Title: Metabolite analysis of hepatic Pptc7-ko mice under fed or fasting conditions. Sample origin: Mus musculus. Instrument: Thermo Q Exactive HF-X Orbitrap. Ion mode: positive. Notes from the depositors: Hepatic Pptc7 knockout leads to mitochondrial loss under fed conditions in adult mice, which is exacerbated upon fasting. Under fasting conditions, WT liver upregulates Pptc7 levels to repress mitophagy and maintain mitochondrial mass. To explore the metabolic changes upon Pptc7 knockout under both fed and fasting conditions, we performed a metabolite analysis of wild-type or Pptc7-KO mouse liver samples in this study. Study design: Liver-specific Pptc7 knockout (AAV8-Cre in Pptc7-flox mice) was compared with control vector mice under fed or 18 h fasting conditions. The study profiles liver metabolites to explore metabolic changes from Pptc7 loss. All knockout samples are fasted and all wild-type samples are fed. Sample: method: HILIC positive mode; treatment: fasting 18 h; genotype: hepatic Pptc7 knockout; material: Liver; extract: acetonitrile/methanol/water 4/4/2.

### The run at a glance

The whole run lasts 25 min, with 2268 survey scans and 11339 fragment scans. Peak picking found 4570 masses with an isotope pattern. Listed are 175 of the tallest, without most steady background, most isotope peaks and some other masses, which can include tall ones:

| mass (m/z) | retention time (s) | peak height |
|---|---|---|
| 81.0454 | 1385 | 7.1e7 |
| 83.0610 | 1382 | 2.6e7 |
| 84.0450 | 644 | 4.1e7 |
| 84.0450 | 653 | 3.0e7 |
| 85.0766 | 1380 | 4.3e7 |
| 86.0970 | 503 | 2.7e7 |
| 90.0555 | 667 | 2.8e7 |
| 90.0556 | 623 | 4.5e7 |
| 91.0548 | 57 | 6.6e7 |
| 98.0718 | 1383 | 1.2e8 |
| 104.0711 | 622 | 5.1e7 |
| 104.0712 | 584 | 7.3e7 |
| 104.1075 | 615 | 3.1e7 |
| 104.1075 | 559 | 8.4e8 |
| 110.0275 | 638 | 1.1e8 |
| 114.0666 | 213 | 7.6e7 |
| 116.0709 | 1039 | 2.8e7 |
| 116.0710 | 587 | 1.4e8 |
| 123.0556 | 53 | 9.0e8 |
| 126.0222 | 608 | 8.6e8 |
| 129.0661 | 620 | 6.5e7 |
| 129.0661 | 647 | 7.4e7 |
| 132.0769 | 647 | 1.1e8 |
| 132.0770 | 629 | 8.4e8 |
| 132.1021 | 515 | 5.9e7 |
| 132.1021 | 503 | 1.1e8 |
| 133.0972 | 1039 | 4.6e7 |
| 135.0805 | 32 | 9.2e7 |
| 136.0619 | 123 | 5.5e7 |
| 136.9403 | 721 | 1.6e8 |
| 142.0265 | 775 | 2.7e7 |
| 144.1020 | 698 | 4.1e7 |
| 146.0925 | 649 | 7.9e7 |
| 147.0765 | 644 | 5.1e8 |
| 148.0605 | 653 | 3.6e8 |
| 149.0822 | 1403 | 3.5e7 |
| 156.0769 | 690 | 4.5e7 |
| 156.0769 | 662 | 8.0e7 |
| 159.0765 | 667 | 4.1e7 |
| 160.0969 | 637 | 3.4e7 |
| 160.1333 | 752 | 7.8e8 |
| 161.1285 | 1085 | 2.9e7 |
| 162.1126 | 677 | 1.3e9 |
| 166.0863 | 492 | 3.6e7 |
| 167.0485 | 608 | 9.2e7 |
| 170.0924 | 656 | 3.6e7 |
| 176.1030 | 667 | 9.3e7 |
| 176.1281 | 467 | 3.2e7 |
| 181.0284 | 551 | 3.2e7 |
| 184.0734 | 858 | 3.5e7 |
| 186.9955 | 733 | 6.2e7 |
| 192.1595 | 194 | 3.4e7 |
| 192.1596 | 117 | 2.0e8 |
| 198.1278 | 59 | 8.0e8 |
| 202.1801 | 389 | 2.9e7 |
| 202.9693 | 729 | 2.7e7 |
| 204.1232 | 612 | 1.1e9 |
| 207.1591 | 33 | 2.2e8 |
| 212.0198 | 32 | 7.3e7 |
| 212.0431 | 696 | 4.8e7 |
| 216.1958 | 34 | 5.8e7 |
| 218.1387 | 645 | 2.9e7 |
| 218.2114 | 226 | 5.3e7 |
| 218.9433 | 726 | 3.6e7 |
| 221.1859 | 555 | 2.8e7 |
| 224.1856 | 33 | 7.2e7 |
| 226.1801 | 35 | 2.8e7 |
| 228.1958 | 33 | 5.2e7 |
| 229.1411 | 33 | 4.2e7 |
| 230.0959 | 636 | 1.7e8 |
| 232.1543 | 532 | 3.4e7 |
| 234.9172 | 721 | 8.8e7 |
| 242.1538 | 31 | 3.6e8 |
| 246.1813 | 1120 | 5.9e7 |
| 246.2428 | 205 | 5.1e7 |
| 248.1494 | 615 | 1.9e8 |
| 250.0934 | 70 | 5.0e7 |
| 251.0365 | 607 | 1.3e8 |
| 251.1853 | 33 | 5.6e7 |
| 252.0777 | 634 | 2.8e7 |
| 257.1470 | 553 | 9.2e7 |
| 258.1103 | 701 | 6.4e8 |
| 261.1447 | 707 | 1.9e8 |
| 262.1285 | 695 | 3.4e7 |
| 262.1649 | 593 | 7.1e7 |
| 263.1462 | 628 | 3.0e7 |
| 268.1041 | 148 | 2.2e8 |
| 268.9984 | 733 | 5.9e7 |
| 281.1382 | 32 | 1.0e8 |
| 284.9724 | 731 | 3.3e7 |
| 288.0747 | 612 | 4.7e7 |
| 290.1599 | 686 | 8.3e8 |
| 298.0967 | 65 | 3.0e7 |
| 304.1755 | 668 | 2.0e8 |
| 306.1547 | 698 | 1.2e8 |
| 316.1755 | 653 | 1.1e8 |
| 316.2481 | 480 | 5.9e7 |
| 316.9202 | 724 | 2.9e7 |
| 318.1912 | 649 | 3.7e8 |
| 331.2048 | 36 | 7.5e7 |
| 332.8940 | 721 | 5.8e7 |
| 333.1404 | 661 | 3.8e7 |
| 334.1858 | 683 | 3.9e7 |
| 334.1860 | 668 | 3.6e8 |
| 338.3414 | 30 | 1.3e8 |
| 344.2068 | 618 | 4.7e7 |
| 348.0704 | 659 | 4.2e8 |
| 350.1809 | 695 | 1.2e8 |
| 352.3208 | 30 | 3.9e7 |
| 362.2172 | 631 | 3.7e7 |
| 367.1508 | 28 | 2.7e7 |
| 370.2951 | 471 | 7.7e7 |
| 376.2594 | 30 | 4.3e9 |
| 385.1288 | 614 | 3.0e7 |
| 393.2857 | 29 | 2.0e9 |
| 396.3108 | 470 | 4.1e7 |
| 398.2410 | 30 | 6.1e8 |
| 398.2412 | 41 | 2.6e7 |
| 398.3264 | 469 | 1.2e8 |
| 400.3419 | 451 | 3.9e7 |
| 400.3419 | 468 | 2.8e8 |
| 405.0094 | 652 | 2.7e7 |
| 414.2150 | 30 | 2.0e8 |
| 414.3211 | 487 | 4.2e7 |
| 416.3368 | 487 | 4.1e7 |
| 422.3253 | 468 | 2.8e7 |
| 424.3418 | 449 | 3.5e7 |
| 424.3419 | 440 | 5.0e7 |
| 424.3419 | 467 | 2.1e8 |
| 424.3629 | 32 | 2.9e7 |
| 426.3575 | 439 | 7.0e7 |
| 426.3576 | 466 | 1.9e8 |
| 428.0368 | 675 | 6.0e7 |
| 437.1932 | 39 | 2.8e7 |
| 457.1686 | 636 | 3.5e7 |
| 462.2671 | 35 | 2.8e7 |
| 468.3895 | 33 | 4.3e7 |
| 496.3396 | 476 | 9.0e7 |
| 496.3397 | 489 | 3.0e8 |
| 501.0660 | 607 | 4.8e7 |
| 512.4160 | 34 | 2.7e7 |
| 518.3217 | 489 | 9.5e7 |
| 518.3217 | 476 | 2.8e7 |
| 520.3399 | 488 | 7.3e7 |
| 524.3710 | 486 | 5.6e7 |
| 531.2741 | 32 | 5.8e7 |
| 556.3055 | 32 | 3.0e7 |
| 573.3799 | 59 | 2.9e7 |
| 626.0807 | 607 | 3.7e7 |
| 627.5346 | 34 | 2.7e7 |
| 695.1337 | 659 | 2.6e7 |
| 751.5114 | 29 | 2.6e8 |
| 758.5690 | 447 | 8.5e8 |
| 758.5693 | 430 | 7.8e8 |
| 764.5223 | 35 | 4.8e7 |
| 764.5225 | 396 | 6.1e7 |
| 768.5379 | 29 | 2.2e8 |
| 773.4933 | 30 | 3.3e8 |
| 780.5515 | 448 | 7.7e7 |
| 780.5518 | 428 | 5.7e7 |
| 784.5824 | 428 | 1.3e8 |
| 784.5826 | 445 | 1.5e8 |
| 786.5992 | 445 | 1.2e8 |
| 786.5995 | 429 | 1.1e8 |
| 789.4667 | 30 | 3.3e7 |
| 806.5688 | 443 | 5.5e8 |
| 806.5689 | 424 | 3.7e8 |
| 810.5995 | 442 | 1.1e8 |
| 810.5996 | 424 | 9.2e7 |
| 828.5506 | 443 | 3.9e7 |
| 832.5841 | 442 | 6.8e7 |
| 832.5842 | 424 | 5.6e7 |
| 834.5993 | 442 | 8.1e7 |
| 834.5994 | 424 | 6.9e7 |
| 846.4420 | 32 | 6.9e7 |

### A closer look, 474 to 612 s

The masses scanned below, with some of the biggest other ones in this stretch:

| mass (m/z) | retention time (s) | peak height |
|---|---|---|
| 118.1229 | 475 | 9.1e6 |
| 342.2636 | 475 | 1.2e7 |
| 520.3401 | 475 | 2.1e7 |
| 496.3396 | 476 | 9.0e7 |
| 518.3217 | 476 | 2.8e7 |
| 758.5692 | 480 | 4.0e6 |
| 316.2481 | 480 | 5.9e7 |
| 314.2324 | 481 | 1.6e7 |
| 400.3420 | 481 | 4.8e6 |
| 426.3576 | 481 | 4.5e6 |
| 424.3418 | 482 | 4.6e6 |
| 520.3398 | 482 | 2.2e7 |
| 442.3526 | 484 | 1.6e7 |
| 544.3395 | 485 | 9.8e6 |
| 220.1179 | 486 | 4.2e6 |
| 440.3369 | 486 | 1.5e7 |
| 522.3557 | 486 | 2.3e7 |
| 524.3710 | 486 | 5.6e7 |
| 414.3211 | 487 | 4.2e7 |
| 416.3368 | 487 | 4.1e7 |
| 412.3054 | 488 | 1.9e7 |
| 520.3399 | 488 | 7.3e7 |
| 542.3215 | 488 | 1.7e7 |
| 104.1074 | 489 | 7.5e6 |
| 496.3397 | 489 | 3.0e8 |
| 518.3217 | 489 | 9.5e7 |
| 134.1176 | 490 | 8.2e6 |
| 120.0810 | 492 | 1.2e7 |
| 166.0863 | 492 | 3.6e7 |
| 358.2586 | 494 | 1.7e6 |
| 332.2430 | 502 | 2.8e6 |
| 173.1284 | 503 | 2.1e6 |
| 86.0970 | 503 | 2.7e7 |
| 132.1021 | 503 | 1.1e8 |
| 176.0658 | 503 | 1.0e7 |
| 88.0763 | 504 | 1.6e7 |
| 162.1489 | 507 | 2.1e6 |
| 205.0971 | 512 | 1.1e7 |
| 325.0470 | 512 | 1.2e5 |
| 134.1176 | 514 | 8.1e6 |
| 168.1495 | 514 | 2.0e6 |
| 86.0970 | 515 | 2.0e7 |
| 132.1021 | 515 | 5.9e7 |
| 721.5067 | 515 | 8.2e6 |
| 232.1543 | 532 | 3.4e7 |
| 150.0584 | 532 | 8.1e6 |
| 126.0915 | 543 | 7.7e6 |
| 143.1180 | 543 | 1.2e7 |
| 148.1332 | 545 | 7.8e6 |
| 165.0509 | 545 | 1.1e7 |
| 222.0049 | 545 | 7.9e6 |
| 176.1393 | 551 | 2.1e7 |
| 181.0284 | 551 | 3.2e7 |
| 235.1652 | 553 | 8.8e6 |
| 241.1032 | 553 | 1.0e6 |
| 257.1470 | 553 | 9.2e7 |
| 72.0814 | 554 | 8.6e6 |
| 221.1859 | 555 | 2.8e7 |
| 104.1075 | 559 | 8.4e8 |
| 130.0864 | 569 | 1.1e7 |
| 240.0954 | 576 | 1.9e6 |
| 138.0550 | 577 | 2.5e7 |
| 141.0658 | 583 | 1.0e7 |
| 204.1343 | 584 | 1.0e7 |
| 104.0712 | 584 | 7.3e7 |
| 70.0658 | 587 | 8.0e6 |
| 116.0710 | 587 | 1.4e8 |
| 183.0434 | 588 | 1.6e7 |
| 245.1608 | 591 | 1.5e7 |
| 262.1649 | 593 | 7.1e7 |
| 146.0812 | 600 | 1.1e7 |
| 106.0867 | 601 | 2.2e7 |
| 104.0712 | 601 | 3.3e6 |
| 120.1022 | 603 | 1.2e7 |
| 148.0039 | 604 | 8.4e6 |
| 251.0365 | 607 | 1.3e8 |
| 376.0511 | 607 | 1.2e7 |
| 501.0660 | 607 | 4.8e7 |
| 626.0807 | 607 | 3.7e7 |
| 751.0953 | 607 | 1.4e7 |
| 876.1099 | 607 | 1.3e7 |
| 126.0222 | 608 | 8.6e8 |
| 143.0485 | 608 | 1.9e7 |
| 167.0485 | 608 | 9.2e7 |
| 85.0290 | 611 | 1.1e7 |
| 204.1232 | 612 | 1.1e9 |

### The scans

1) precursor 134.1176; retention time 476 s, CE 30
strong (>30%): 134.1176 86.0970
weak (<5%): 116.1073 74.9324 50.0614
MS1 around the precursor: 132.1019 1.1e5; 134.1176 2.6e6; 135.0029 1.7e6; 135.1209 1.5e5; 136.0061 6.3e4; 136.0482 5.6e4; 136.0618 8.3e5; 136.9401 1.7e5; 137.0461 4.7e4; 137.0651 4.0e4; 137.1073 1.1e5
The ion is C6H16NO2+.
Assigned peaks: 134.1176 = C6H16NO2+ precursor | 86.0970 = C5H12N+ (CH4O2 lost)

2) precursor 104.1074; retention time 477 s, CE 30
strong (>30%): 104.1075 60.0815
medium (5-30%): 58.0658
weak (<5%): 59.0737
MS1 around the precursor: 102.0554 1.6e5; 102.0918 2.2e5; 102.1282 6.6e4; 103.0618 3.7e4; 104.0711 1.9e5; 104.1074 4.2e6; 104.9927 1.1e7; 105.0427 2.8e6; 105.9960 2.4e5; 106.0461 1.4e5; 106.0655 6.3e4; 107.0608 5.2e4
The ion is C5H14NO+. Class: Organonitrogen compounds. May be an in-source fragment.
Assigned peaks: 104.1075 = C5H14NO+ precursor | 60.0815 = C3H10N+ (C2H4O lost) | 58.0658 = C3H8N+ (C2H6O lost)

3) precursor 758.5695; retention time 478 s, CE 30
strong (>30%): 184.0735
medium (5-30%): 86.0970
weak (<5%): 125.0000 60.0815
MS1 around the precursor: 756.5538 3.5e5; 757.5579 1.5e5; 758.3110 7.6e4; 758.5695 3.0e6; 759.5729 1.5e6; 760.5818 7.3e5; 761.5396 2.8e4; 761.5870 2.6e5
[M+H]+ of PC 34:2, C42H80NO8P.
Assigned peaks: 184.0735 = C5H15NO4P+ | 86.0970 = C5H12N+

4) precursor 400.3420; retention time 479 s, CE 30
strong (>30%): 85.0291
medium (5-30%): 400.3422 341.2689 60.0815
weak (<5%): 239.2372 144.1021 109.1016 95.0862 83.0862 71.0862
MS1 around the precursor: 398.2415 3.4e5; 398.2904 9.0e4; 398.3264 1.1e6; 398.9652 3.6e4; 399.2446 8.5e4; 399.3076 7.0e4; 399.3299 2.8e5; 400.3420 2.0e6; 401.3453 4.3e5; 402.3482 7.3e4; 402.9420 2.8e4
The ion is C23H46NO4+. Class: Fatty Acyls.
Assigned peaks: 400.3422 = C23H46NO4+ precursor | 341.2689 = C20H37O4+ (C3H9N lost) | 85.0291 = C4H5O2+ | 60.0815 = C3H10N+

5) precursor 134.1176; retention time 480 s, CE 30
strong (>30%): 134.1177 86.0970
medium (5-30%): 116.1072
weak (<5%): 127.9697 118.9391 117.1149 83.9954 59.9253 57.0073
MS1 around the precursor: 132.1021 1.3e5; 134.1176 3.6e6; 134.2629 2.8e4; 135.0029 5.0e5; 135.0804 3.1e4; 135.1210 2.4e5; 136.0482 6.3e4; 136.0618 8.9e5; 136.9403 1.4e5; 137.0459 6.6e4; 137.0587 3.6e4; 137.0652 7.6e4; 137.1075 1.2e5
The ion is C6H16NO2+. Class: Organonitrogen compounds.
Assigned peaks: 134.1177 = C6H16NO2+ precursor | 116.1072 = C6H14NO+ (H2O lost) | 86.0970 = C5H12N+ (CH4O2 lost)

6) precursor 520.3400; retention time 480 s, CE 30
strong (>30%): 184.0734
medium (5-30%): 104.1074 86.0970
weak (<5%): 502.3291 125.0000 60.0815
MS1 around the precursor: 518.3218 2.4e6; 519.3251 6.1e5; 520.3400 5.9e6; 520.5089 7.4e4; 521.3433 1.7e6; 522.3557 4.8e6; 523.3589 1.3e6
LPC 18:2, C26H50NO7P, [M+H]+; lysophosphatidylcholine by its class-specific fragments.
Assigned peaks: 184.0734 = C5H15NO4P+ | 104.1074 = C5H14NO+ | 86.0970 = C5H12N+

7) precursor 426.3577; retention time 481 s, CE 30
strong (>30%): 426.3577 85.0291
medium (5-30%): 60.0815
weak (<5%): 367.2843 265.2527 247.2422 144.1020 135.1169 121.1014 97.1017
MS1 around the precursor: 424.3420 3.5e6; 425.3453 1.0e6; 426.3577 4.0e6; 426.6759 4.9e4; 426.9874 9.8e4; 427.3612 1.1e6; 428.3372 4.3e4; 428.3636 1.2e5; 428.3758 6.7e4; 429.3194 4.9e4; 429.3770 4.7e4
The ion is C25H48NO4+. Class: Fatty Acyls.
Assigned peaks: 426.3577 = C25H48NO4+ precursor | 144.1020 = C7H14NO2+ | 85.0291 = C4H5O2+ | 60.0815 = C3H10N+

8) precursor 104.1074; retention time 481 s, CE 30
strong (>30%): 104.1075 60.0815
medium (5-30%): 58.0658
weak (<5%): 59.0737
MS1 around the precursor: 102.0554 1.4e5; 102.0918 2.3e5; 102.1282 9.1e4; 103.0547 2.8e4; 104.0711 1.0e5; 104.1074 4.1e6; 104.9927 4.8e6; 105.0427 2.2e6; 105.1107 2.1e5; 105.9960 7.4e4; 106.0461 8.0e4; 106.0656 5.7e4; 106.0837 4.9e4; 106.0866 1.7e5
[M]+ of C5H14NO: Choline, C[N+](C)(C)CCO. Class: Organonitrogen compounds.
Assigned peaks: 104.1075 = C5H14NO+ precursor | 60.0815 = C3H10N+ protonated trimethylamine | 58.0658 = C3H8N+ dimethyliminium
Ranked candidates for C5H14NO [M]+: Choline, C[N+](C)(C)CCO 93% | not listed 7%

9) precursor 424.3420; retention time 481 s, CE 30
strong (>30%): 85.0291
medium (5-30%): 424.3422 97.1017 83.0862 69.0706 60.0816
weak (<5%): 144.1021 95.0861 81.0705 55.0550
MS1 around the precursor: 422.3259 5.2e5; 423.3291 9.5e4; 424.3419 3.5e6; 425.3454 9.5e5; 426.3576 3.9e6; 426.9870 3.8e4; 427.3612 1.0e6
The ion is C25H46NO4+.
Assigned peaks: 424.3422 = C25H46NO4+ precursor | 144.1021 = C7H14NO2+ | 97.1017 = C7H13+ | 85.0291 = C4H5O2+ | 83.0862 = C6H11+ | 69.0706 = C5H9+ | 60.0816 = C3H10N+

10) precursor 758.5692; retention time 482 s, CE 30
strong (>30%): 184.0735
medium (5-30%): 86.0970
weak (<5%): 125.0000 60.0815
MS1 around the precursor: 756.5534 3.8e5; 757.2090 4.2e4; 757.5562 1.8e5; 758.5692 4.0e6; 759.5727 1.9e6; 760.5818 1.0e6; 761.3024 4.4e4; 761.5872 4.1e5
[M+H]+ of PC 34:2, C42H80NO8P.
Assigned peaks: 184.0735 = C5H15NO4P+ | 86.0970 = C5H12N+

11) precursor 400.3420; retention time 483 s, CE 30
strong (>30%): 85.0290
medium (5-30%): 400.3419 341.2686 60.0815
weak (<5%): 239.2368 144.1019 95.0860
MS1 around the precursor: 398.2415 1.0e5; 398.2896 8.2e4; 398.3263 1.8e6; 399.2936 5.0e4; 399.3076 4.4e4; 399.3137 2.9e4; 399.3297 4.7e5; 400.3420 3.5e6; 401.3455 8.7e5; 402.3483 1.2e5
The ion is C23H46NO4+. Class: Fatty Acyls.
Assigned peaks: 400.3419 = C23H46NO4+ precursor | 341.2686 = C20H37O4+ (C3H9N lost) | 85.0290 = C4H5O2+ | 60.0815 = C3H10N+

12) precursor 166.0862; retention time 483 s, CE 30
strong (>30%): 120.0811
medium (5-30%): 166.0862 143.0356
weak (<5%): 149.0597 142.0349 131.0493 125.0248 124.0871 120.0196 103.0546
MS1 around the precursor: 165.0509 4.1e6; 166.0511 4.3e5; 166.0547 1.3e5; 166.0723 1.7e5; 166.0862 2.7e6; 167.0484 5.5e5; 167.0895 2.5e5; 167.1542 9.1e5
C9H11NO2, seen as [M+H]+. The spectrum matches Phenylalanine, C(=O)(O)C(N)Cc1ccccc1 (MSI level 2).
Assigned peaks: 166.0862 = C9H12NO2+ precursor | 149.0597 = C9H9O2+ (NH3 lost) | 131.0493 = C9H7O+ (H2O + NH3 lost) | 120.0811 = C8H10N+ (CH2O2 lost) | 103.0546 = C8H7+ (CH5NO2 lost)

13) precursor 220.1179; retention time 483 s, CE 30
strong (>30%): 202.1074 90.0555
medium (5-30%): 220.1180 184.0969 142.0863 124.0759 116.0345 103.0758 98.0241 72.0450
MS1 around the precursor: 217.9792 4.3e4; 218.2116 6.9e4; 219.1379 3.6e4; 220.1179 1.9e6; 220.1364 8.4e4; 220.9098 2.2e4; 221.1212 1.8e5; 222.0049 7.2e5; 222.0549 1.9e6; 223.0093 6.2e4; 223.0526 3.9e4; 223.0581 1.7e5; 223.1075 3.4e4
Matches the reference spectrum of pantothenic acid. Formula C9H17NO5, ion [M+H]+, structure CC(C)(CO)C(O)C(=O)NCCC(=O)O.
Assigned peaks: 220.1180 = C9H18NO5+ precursor | 202.1074 = C9H16NO4+ (H2O lost) | 184.0969 = C9H14NO3+ (2 H2O lost) | 142.0863 = C7H12NO2+ (C2H6O3 lost) | 124.0759 = C7H10NO+ | 116.0345 = C4H6NO3+ | 103.0758 = C5H11O2+ | 98.0241 = C4H4NO2+ | 90.0555 = C3H8NO2+ | 72.0450 = C3H6NO+

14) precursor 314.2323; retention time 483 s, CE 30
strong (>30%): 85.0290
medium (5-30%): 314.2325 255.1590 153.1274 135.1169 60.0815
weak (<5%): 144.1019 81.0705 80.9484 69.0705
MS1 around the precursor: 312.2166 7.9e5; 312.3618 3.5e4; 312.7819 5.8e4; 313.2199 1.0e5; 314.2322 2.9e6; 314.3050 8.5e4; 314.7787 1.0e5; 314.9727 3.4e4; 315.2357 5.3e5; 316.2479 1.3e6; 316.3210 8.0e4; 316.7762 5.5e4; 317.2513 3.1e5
CAR 10:1, C17H32NO4, [M]+ (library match).
Assigned peaks: 314.2325 = C17H32NO4+ precursor | 255.1590 = C14H23O4+ (C3H9N lost) | 153.1274 = C10H17O+ | 135.1169 = C10H15+ | 85.0290 = C4H5O2+ | 60.0815 = C3H10N+

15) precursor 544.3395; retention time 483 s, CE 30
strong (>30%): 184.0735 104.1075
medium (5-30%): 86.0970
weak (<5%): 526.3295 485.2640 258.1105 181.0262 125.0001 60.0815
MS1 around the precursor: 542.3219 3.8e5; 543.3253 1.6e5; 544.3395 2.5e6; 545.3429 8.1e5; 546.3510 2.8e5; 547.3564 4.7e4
Lipid: LPC 20:4 (C28H50NO7P, [M+H]+).
Assigned peaks: 184.0735 = C5H15NO4P+ | 104.1075 = C5H14NO+ | 86.0970 = C5H12N+

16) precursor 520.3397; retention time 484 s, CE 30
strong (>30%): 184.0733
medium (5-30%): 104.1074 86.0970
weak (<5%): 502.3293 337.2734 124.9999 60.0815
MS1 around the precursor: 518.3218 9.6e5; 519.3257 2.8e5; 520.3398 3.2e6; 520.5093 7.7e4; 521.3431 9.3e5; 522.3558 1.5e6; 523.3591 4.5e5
[M+H]+ of LPC 18:2, C26H50NO7P (rule-based lipid annotation).
Assigned peaks: 184.0733 = C5H15NO4P+ | 104.1074 = C5H14NO+ | 86.0970 = C5H12N+

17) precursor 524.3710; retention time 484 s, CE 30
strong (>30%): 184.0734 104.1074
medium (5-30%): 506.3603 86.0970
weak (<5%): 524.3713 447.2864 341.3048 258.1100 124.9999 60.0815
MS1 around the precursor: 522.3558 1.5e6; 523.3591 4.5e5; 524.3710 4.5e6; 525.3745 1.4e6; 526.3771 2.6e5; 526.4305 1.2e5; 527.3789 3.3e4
Level 3: LPC 18:0 | C26H54NO7P | [M+H]+.
Assigned peaks: 524.3713 = C26H55NO7P+ precursor | 506.3603 = C26H53NO6P+ (H2O lost) | 184.0734 = C5H15NO4P+ | 104.1074 = C5H14NO+ | 86.0970 = C5H12N+

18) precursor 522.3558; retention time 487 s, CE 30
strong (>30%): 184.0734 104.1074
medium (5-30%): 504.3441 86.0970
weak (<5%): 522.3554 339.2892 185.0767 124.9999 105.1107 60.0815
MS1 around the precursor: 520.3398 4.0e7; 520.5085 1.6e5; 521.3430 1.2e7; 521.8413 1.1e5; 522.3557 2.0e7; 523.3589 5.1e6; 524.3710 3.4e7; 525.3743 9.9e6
LPC 18:1, C26H52NO7P, [M+H]+; lysophosphatidylcholine by its class-specific fragments.
Assigned peaks: 522.3554 = C26H53NO7P+ precursor | 184.0734 = C5H15NO4P+ | 104.1074 = C5H14NO+ | 86.0970 = C5H12N+

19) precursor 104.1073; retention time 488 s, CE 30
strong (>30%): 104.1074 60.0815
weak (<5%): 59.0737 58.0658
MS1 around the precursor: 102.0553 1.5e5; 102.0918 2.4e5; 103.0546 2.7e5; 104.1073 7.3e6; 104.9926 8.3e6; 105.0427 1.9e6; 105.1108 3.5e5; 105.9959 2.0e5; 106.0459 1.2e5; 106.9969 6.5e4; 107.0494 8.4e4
The ion is C5H14NO+. May be an in-source fragment.
Assigned peaks: 104.1074 = C5H14NO+ precursor | 60.0815 = C3H10N+ (C2H4O lost) | 58.0658 = C3H8N+ (C2H6O lost)

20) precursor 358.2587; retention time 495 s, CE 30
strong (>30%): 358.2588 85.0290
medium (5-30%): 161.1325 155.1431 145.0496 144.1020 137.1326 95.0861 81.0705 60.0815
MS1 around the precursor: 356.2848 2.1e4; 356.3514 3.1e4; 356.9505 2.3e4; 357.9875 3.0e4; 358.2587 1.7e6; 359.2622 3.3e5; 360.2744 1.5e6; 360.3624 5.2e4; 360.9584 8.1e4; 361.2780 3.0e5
acylcarnitine; CAR 12:1;O; C19H35NO5; [M+H]+.
Assigned peaks: 358.2588 = C19H36NO5+ precursor | 161.1325 = C12H17+ | 155.1431 = C10H19O+ | 145.0496 = C6H9O4+ | 144.1020 = C7H14NO2+ | 137.1326 = C10H17+ | 95.0861 = C7H11+ | 85.0290 = C4H5O2+ | 81.0705 = C6H9+ | 60.0815 = C3H10N+

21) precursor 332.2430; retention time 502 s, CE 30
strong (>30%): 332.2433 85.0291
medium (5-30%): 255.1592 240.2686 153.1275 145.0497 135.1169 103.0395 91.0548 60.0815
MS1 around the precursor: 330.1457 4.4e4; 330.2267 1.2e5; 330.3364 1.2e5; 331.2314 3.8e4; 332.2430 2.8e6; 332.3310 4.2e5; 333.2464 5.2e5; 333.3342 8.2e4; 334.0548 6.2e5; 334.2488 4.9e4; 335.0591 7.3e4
[M+H]+ of CAR 10:0;O, C17H33NO5 (rule-based lipid annotation).
Assigned peaks: 332.2433 = C17H34NO5+ precursor | 255.1592 = C14H23O4+ | 153.1275 = C10H17O+ | 145.0497 = C6H9O4+ | 135.1169 = C10H15+ | 103.0395 = C4H7O3+ | 91.0548 = C7H7+ | 85.0291 = C4H5O2+ | 60.0815 = C3H10N+

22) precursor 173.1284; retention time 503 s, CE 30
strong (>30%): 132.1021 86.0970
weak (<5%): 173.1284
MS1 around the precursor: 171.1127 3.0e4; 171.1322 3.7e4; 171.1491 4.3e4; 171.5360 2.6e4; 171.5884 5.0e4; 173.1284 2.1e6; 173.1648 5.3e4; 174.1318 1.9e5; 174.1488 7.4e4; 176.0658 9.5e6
The ion is C8H17N2O2+. Class: Carboxylic acids and derivatives.
Assigned peaks: 173.1284 = C8H17N2O2+ precursor | 132.1021 = C6H14NO2+ (C2H3N lost) | 86.0970 = C5H12N+ (C3H5NO2 lost)

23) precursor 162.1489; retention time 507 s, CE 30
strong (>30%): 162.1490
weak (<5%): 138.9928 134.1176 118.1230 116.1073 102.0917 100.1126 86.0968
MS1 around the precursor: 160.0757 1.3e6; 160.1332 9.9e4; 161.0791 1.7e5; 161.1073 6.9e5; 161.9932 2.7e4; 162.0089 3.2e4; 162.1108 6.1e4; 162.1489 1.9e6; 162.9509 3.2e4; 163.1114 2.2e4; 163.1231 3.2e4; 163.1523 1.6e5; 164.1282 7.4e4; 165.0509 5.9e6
The ion is C8H20NO2+. Class: Organonitrogen compounds.
Assigned peaks: 162.1490 = C8H20NO2+ precursor | 134.1176 = C6H16NO2+ (C2H4 lost) | 118.1230 = C6H16NO+ (C2H4O lost) | 116.1073 = C6H14NO+ (C2H6O lost) | 102.0917 = C5H12NO+ (C3H8O lost) | 100.1126 = C6H14N+ (C2H6O2 lost) | 86.0968 = C5H12N+ (C3H8O2 lost)

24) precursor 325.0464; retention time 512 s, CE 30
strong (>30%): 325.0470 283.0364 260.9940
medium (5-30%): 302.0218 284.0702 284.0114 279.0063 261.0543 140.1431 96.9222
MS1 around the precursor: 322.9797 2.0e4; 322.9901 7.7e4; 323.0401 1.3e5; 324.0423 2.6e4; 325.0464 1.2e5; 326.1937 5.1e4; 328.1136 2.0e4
Precursor loses C2H2O to 283.0364, C2H6O to 279.0063. No formula scored well. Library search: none.

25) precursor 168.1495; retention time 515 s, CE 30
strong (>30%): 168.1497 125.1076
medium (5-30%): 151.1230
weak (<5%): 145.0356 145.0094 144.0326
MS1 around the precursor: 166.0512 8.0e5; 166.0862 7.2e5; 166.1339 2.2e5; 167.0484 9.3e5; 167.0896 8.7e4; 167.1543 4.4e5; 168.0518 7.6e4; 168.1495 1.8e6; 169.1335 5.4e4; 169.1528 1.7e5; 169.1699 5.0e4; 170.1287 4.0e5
Likely formula C9H17N3 ([M+H]+, ion C9H18N3+).
Assigned peaks: 168.1497 = C9H18N3+ precursor | 151.1230 = C9H15N2+ (NH3 lost) | 125.1076 = C7H13N2+ (C2H5N lost)

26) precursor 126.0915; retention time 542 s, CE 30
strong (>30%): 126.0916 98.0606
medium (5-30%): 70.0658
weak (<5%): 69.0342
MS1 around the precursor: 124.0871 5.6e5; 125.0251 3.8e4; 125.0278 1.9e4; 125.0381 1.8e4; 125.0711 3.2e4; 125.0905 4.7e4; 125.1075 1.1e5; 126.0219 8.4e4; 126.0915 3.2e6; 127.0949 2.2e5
The ion is C7H12NO+.
Assigned peaks: 126.0916 = C7H12NO+ precursor | 98.0606 = C5H8NO+ (C2H4 lost) | 70.0658 = C4H8N+ (C3H4O lost) | 69.0342 = C4H5O+ (C3H7N lost)
Ranked candidates: 1-(3-hydroxypropyl)pyrrolidin-2-one, O=C1CCCN1CCCO as [M+H-H2O]+ 34% | 1-prop-2-enylpyrrolidin-2-one, C=CCN1CCCC1=O as [M+H]+ 3% | not listed 63%

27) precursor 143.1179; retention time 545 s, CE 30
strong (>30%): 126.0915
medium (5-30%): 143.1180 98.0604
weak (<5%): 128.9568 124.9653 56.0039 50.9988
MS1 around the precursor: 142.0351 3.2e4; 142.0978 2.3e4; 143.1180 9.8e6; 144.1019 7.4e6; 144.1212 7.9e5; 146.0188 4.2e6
The ion is C7H15N2O+.
Assigned peaks: 143.1180 = C7H15N2O+ precursor | 126.0915 = C7H12NO+ (NH3 lost) | 98.0604 = C5H8NO+ (C2H7N lost)
Ranked candidates for C7H14N2O [M+H]+: 1-(3-aminopropyl)pyrrolidin-2-one, NCCCN1CCCC1=O 22% | 5-(2-aminoethyl)-1-methylpyrrolidin-2-one, CN1C(=O)CCC1CCN 3% | not listed 75%

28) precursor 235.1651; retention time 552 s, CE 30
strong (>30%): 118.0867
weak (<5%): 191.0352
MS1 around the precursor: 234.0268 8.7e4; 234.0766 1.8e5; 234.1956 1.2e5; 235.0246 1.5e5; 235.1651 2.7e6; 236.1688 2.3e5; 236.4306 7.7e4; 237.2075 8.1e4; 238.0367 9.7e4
The ion is C10H23N2O4+.
Assigned peaks: 118.0867 = C5H12NO2+

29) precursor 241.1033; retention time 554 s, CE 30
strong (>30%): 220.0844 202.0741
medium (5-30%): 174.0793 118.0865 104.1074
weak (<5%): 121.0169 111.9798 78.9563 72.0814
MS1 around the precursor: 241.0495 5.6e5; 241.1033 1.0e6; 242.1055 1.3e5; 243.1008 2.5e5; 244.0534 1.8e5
No formula scored well. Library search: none.

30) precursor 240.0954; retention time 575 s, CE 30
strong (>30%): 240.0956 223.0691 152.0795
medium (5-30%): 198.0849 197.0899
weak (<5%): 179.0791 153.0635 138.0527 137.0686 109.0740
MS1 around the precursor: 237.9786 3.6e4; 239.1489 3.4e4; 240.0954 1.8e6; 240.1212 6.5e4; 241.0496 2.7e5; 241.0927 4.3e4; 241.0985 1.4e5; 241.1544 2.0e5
[M+Na]+ of C8H15N3O4: Acetylcitrulline, CC(=O)NC(CCCNC(N)=O)C(=O)O. Class: Carboxylic acids and derivatives.
Assigned peaks: 240.0956 = C8H15N3NaO4+ precursor | 223.0691 = C8H12N2NaO4+ (NH3 lost) | 198.0849 = C6H13N3NaO3+ (C2H2O lost) | 197.0899 = C7H14N2NaO3+ (HNCO lost) | 179.0791 = C7H12N2NaO2+ (CH3NO2 lost) | 152.0795 = C5H11N3NaO+ (C3H4O3 lost) | 138.0527 = C5H9NNaO2+ | 137.0686 = C5H10N2NaO+
Ranked candidates for C8H15N3O4 [M+Na]+: Acetylcitrulline, CC(=O)NC(CCCNC(N)=O)C(=O)O 97% | not listed 3%

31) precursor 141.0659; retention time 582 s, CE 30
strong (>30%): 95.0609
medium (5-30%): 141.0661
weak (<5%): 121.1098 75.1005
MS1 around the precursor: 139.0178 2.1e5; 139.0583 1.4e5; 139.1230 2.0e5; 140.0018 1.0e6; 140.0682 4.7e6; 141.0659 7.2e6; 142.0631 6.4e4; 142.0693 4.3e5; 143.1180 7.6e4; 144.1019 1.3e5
Likely formula C6H8N2O2 ([M+H]+, ion C6H9N2O2+).
Assigned peaks: 141.0661 = C6H9N2O2+ precursor | 95.0609 = C5H7N2+ (CH2O2 lost)
Ranked candidates for C6H8N2O2 [M+H]+: Methylimidazoleacetic acid, Cn1cnc(CC(=O)O)c1 32% | not listed 68%

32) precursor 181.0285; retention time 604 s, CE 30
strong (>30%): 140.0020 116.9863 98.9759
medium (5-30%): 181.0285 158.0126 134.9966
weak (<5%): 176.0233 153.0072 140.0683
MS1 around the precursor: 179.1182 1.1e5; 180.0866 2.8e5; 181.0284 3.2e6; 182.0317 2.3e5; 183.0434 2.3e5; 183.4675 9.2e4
Reads as calcium adduct ion (CaC6H9N2O2+).

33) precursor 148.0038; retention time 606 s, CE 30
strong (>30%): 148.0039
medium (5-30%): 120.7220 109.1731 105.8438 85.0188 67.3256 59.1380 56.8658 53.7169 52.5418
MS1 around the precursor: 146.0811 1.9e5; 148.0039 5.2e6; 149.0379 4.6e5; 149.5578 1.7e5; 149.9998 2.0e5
Best ion formula, uncertain: C2H7NNaO3S+. This scan alone may not settle the call.

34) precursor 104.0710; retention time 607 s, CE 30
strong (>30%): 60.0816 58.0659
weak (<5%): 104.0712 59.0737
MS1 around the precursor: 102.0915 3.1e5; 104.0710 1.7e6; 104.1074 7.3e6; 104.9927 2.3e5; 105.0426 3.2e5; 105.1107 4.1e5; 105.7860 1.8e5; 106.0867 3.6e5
Likely formula C4H9NO2 ([M+H]+, ion C4H10NO2+). The spectrum may be mixed.
Assigned peaks: 104.0712 = C4H10NO2+ precursor | 60.0816 = C3H10N+ (CO2 lost) | 58.0659 = C3H8N+ (CH2O2 lost)

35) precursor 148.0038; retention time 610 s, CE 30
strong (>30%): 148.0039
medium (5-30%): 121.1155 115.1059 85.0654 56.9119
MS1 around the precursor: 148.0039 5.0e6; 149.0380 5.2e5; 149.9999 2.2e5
Best ion formula, uncertain: C2H7NNaO3S+. This scan alone may not settle the call.

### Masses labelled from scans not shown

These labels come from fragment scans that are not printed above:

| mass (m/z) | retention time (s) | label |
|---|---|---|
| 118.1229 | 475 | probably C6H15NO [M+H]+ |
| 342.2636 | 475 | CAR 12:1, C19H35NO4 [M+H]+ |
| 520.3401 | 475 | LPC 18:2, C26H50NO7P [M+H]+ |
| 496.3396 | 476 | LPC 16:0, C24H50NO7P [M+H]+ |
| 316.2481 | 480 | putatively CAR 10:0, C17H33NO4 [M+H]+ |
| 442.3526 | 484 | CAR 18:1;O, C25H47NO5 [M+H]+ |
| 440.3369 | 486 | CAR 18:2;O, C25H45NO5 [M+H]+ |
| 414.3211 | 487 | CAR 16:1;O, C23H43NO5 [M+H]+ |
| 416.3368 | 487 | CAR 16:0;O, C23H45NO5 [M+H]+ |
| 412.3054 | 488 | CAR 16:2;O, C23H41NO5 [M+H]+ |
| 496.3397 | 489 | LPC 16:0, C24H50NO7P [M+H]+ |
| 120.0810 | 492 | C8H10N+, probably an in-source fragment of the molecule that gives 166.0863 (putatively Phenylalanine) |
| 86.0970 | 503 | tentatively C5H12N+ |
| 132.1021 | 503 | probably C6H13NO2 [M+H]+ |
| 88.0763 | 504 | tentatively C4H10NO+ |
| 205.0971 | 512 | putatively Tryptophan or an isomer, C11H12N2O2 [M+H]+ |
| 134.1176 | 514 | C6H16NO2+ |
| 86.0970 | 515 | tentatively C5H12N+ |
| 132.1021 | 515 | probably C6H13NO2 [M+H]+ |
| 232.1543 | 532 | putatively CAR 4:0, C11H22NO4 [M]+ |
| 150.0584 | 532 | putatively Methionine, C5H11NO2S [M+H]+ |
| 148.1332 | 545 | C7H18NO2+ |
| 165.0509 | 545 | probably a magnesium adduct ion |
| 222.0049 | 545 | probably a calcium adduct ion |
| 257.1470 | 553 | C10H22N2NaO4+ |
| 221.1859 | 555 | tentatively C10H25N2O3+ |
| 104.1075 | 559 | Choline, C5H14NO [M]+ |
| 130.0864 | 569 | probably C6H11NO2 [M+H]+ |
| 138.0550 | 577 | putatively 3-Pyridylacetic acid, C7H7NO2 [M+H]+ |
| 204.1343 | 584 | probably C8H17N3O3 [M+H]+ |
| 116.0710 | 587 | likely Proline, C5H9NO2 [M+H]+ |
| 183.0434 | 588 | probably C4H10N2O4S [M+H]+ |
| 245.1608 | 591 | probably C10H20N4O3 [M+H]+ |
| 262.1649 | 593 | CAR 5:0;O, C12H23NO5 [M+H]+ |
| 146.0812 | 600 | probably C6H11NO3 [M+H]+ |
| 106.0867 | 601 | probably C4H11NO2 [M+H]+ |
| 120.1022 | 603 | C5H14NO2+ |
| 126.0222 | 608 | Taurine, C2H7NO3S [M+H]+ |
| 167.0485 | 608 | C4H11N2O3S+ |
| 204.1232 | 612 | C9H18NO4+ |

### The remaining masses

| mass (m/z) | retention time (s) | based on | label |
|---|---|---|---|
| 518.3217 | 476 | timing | probably [M+Na]+ of the molecule that gives 496.3396 (LPC 16:0) |
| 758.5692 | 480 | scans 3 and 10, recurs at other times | PC 34:2, C42H80NO8P [M+H]+ (perhaps background, or a peak's tail) |
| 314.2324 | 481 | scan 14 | putatively CAR 10:1, C17H32NO4 [M]+ |
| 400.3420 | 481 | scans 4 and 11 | C23H46NO4+ |
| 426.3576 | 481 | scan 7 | C25H48NO4+ |
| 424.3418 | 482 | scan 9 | C25H46NO4+ |
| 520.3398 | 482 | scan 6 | LPC 18:2, C26H50NO7P [M+H]+ |
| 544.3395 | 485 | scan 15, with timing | LPC 20:4, C28H50NO7P [M+H]+, though it may just be [M+Na]+ of the molecule that gives 522.3557 (LPC 18:1) |
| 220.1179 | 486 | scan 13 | putatively pantothenic acid, C9H17NO5 [M+H]+ |
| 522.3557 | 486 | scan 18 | LPC 18:1, C26H52NO7P [M+H]+ |
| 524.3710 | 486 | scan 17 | LPC 18:0, C26H54NO7P [M+H]+ |
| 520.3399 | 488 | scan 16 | LPC 18:2, C26H50NO7P [M+H]+ |
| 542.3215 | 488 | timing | probably [M+Na]+ of the molecule that gives 520.3399 (LPC 18:2) |
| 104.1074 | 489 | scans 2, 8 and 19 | Choline, C5H14NO [M]+ |
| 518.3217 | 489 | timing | probably [M+Na]+ of the molecule that gives 496.3397 (LPC 16:0) |
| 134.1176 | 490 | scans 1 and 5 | C6H16NO2+ |
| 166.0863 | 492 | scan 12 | putatively Phenylalanine, C9H11NO2 [M+H]+ |
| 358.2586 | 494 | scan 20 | CAR 12:1;O, C19H35NO5 [M+H]+ |
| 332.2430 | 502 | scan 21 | CAR 10:0;O, C17H33NO5 [M+H]+ |
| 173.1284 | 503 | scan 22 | C8H17N2O2+ |
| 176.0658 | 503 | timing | probably [M+2Na-H]+ of the molecule that gives 132.1021 (C6H13NO2) |
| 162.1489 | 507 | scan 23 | C8H20NO2+ |
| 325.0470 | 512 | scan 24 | no label |
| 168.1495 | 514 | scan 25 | probably C9H17N3 [M+H]+ |
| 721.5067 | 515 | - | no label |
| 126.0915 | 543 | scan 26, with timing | C7H12NO+, probably an in-source fragment of the molecule that gives 143.1180 (C7H15N2O+) |
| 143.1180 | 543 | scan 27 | C7H15N2O+ |
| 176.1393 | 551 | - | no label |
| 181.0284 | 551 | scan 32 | probably a calcium adduct ion |
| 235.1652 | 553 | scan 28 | C10H23N2O4+ |
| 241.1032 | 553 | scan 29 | no label |
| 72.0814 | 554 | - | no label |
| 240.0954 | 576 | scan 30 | Acetylcitrulline, C8H15N3O4 [M+Na]+ |
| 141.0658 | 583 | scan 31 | probably C6H8N2O2 [M+H]+ |
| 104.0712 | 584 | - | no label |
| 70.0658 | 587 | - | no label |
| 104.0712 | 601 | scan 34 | probably C4H9NO2 [M+H]+ (the spectrum may be mixed) |
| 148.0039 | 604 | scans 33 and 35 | tentatively C2H7NNaO3S+ |
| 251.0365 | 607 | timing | probably [2M+H]+ of the molecule that gives 126.0222 (Taurine) |
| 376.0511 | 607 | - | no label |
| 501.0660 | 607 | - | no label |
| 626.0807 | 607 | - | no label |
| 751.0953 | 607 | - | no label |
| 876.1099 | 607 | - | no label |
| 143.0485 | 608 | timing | probably [M+NH4]+ of the molecule that gives 126.0222 (Taurine) |
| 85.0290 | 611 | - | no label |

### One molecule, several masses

- At 476 s, 2 masses probably come from one molecule, LPC 16:0 (C24H50NO7P): 496.3396 [M+H]+ and 518.3217 [M+Na]+.
- At 488 s, 2 masses probably come from one molecule, LPC 18:2 (C26H50NO7P): 520.3399 [M+H]+ and 542.3215 [M+Na]+.
- At 489 s, 2 masses probably come from one molecule, LPC 16:0 (C24H50NO7P): 496.3397 [M+H]+ and 518.3217 [M+Na]+.
- At 492 s, 2 masses probably come from one molecule, putatively Phenylalanine (C9H11NO2): 166.0863 [M+H]+ and 120.0810 fragment.
- At 503 s, 2 masses probably come from one molecule, C6H13NO2: 132.1021 [M+H]+ and 176.0658 [M+2Na-H]+.
- At 608 s, 3 masses probably come from one molecule, Taurine (C2H7NO3S): 126.0222 [M+H]+, 143.0485 [M+NH4]+ and 251.0365 [2M+H]+.